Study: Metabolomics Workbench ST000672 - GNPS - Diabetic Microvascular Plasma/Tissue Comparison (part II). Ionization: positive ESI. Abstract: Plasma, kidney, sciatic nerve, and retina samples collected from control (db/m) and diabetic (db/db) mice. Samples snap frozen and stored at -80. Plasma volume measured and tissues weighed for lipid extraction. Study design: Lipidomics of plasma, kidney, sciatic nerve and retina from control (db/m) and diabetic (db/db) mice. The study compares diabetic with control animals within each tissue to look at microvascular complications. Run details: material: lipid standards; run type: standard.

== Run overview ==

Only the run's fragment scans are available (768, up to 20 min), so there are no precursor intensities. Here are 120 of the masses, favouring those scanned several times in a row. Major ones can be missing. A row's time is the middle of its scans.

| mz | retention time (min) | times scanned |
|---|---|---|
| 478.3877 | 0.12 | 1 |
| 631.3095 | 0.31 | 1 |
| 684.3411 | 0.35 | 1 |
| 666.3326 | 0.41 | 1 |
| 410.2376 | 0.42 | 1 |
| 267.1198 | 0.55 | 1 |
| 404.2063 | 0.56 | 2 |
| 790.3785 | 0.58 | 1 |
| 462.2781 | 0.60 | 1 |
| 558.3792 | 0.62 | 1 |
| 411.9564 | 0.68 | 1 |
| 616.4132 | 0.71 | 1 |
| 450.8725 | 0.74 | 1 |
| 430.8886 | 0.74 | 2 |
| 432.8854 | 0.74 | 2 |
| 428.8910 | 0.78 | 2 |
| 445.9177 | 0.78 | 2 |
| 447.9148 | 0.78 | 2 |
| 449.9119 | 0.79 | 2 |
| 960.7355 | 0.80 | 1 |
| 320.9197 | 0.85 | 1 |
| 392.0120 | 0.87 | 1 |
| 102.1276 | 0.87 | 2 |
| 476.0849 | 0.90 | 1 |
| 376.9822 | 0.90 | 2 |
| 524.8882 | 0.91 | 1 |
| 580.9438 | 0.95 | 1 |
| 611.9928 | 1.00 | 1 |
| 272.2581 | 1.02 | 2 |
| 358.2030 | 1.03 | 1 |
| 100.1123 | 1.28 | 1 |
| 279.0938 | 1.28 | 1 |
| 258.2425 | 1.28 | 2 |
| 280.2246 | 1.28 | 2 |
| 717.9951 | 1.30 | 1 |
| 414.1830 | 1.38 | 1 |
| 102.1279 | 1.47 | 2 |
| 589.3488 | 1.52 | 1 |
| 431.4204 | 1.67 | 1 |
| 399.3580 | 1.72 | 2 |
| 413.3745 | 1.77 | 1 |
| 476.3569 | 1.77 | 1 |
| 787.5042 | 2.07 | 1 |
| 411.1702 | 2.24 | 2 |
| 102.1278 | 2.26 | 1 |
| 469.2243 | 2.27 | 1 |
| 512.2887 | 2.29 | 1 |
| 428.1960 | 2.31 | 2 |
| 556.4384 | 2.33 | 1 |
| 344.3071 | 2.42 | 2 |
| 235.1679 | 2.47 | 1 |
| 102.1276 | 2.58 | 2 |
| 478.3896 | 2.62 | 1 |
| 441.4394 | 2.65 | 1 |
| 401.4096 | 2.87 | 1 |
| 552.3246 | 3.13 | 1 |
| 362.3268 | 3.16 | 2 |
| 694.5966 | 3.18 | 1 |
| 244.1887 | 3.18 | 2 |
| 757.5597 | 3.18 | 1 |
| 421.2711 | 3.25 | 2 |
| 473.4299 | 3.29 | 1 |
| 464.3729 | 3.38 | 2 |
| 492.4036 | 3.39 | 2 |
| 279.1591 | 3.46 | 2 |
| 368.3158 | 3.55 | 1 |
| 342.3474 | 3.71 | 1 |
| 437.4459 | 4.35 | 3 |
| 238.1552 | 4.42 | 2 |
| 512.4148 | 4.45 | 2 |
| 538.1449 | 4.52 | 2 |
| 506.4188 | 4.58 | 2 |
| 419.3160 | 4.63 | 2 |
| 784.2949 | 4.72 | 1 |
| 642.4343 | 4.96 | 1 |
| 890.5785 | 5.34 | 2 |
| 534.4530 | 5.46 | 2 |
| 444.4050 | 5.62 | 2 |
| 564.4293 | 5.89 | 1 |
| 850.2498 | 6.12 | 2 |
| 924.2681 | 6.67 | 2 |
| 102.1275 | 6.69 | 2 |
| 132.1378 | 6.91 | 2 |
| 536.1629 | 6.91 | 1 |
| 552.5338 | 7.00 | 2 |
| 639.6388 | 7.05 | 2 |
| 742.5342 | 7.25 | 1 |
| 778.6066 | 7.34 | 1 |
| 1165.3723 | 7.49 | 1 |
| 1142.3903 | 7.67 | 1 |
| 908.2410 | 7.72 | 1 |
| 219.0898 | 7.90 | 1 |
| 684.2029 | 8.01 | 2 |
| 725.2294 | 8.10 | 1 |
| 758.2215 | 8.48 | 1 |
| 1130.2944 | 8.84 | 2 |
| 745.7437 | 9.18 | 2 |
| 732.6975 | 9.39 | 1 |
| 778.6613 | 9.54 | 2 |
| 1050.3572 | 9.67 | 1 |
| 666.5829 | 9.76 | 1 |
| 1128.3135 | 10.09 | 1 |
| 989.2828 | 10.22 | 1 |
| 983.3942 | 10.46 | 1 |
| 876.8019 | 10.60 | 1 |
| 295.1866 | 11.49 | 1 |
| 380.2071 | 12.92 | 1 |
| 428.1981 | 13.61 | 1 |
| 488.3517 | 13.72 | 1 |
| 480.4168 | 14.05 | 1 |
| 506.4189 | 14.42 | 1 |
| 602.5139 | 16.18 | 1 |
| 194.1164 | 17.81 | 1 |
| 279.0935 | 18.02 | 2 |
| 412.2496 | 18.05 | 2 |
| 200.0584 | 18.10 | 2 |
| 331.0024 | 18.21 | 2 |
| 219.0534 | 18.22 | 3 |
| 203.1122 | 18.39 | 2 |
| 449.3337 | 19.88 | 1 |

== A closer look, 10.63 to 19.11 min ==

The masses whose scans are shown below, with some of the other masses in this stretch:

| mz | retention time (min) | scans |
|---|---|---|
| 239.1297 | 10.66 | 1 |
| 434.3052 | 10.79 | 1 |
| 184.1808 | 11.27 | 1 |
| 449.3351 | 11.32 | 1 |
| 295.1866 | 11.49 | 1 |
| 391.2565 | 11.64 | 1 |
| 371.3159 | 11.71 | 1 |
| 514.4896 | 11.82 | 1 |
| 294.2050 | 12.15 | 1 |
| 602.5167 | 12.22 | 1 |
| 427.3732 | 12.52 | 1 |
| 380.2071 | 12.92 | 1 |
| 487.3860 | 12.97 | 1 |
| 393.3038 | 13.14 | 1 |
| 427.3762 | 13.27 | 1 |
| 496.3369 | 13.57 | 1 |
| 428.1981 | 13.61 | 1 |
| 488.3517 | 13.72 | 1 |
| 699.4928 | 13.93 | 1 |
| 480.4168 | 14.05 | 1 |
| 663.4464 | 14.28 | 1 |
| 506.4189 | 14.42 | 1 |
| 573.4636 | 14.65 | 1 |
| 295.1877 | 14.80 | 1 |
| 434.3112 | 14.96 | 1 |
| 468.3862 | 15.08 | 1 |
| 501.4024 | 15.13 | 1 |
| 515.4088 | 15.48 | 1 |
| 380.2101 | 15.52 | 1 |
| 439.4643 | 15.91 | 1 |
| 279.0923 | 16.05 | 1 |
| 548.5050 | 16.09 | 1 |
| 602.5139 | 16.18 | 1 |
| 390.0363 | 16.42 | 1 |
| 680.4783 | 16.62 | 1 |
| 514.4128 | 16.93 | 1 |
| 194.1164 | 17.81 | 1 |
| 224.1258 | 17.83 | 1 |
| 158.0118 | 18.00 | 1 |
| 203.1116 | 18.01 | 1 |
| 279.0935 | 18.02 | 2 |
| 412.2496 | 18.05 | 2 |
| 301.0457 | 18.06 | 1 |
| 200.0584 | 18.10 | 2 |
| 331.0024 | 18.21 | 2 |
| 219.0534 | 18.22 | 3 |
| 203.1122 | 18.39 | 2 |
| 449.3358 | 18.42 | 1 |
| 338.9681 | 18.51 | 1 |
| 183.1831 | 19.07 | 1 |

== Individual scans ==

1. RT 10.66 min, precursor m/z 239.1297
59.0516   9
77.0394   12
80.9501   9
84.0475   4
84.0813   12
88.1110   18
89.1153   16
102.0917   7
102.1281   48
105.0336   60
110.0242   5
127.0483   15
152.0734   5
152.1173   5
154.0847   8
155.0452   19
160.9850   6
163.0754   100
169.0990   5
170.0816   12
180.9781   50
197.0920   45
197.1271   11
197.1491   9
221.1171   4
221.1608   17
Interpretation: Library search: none. Formula: undetermined. Low-mass fragments fit 84.0813 C5H10N+, 77.0394 C6H5+.

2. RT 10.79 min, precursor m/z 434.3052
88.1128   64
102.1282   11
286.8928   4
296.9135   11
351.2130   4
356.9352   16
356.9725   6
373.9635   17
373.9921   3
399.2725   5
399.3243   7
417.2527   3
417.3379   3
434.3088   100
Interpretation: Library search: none. Formula: undetermined. Low-mass fragments fit 102.1282 C6H16N+, 88.1128 C5H14N+.

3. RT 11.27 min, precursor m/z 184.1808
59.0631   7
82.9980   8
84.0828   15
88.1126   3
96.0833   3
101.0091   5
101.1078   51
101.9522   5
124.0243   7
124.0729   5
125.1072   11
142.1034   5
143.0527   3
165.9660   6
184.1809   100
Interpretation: Best ion formula, uncertain: C10H22N3+. Another ion of the same compound would help confirm this. Confidence 0.85.
Assigned peaks: 184.1809 C10H22N3+ precursor; 125.1072 C7H13N2+ (C3H9N lost); 101.1078 C5H13N2+ (C5H9N lost); 88.1126 C5H14N+ (C5H8N2 lost)

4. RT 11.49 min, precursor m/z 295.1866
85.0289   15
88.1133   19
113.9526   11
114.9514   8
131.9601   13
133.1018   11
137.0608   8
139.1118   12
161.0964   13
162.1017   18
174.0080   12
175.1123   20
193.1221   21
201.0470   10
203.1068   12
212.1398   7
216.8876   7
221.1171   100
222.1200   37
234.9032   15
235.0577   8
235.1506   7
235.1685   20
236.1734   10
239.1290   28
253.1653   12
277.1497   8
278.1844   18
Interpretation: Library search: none. Formula: undetermined. Low-mass fragments fit 133.1018 C10H13+, 88.1133 C5H14N+, 85.0289 C4H5O2+.

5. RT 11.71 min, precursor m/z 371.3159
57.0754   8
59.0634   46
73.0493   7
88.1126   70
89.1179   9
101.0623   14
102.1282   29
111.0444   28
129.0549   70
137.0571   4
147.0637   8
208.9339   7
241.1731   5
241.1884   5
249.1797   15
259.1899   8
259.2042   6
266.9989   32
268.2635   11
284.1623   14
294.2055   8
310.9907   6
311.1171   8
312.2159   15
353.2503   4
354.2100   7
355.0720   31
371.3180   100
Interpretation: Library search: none. Formula: undetermined. Low-mass fragments fit 102.1282 C6H16N+, 88.1126 C5H14N+.

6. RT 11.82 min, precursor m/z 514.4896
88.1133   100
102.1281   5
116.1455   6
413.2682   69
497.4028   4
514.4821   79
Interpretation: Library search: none. Formula: undetermined. Low-mass fragments fit 102.1281 C6H16N+, 88.1133 C5H14N+.

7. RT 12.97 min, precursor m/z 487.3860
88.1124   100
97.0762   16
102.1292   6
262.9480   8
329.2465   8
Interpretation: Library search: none. Formula candidates: C30H51N2O3+ 0.09. Low-mass fragments fit 102.1292 C6H16N+, 97.0762 C5H9N2+, 88.1124 C5H14N+.

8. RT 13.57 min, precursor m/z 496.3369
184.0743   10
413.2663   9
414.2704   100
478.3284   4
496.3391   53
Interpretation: Ion formula C24H51NO7P+; adduct and structure open.

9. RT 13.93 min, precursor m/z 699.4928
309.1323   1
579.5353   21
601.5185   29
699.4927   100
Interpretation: Tentatively the lipid PA 34:0 (C37H73O8P, [M+Na]+). Confidence 0.70.
Assigned peaks: 699.4927 C37H73NaO8P+ precursor; 601.5185 C37H70NaO4+ (H3PO4 lost); 579.5353 C35H72NaO4+

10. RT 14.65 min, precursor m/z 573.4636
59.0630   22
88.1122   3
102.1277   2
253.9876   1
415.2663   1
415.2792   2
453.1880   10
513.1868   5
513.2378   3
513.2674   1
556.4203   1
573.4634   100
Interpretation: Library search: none. Formula: undetermined. Low-mass fragments fit 102.1277 C6H16N+, 88.1122 C5H14N+.

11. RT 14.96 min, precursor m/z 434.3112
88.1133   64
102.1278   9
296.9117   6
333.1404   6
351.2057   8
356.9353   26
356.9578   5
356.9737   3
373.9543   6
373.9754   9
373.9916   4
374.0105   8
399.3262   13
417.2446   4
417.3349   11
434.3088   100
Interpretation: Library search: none. Formula: undetermined. Low-mass fragments fit 102.1278 C6H16N+, 88.1133 C5H14N+.

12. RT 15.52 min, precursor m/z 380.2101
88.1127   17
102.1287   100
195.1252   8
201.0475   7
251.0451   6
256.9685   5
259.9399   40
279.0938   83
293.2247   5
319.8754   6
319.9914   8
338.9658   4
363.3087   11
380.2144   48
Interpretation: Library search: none. Formula: undetermined. Low-mass fragments fit 102.1287 C6H16N+, 88.1127 C5H14N+.

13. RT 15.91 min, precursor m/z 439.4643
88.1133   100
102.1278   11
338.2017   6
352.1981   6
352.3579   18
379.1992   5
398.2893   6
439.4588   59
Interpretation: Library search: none. Formula candidates: C28H59N2O+ 0.20. Low-mass fragments fit 102.1278 C6H16N+, 88.1133 C5H14N+.

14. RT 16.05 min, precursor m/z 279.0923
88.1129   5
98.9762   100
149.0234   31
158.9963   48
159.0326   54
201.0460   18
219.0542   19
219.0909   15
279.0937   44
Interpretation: Likely metal adduct ion. Confidence 0.56.

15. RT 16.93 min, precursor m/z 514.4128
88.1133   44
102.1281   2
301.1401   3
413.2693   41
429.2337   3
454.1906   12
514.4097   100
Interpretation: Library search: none. Formula: undetermined. Low-mass fragments fit 102.1281 C6H16N+, 88.1133 C5H14N+.

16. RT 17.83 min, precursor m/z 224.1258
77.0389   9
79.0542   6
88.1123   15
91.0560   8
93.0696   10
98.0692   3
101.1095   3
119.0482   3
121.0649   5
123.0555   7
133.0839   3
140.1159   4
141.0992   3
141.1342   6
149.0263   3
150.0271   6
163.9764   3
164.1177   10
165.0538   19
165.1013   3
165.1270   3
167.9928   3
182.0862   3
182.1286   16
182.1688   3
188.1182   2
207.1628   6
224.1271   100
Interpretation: Best ion formula, uncertain: C12H18NO3+.

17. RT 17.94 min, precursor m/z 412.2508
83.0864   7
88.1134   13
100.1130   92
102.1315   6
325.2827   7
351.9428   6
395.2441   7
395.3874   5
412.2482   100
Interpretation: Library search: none. Formula candidates: C22H38NO4S+ 0.12; C25H34NO4+ 0.10. Low-mass fragments fit 100.1130 C6H14N+, 88.1134 C5H14N+, 83.0864 C6H11+.

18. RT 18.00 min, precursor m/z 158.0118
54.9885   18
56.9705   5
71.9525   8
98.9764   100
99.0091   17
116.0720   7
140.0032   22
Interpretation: Likely inorganic or metal-containing ion. Confidence 0.80.

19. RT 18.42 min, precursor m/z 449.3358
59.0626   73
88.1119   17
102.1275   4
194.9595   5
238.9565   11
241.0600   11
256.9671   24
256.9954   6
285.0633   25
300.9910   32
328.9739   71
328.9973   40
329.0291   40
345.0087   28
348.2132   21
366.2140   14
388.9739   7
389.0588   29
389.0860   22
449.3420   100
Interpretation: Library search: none. Formula: undetermined. Low-mass fragments fit 102.1275 C6H16N+, 88.1119 C5H14N+.

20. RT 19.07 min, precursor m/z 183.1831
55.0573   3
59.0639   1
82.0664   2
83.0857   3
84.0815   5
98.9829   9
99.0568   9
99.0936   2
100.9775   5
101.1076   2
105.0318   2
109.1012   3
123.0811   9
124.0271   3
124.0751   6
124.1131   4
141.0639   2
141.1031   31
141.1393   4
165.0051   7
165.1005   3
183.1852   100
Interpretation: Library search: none. Formula: undetermined.

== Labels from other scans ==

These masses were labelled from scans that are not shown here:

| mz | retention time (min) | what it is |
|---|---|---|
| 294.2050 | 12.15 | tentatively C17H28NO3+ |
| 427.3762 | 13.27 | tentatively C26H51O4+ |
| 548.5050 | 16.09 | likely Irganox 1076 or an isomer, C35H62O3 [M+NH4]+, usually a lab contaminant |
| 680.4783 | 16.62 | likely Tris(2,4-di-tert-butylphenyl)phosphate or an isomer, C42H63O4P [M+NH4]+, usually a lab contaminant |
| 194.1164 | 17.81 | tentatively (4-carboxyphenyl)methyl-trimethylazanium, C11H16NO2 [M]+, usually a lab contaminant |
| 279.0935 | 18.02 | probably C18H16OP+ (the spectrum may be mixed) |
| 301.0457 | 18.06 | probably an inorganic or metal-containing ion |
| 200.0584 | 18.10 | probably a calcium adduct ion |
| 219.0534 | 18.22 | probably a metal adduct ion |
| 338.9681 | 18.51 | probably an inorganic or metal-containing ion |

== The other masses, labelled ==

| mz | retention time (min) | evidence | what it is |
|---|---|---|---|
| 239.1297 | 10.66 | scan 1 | unknown |
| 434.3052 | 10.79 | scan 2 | unknown |
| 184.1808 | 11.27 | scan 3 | tentatively C10H22N3+ |
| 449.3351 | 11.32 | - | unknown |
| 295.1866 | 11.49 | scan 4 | unknown |
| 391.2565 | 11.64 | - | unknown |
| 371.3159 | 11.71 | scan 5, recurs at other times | unknown (perhaps background, or a peak's tail) |
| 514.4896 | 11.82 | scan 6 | unknown |
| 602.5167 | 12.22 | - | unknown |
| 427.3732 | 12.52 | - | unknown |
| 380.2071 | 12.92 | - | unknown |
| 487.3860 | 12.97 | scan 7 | unknown |
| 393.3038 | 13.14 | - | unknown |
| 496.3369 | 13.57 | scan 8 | probably C24H51NO7P+ |
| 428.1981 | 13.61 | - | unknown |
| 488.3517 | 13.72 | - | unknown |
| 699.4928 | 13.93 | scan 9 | tentatively PA 34:0, C37H73O8P [M+Na]+ |
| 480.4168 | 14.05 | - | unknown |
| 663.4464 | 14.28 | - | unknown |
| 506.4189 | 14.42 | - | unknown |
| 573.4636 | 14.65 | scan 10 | unknown |
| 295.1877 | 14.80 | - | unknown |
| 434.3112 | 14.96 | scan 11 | unknown |
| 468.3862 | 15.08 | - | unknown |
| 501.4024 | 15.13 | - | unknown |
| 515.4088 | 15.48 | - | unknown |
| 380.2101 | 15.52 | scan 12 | unknown |
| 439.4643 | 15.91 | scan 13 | unknown |
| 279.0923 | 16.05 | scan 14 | probably a metal adduct ion |
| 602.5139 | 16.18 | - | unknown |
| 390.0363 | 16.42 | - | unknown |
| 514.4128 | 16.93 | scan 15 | unknown |
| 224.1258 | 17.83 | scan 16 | tentatively C12H18NO3+ |
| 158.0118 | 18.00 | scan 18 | probably an inorganic or metal-containing ion |
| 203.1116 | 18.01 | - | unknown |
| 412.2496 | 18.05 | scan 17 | unknown |
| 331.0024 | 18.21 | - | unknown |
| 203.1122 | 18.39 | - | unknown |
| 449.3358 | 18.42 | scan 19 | unknown |
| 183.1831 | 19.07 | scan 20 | unknown |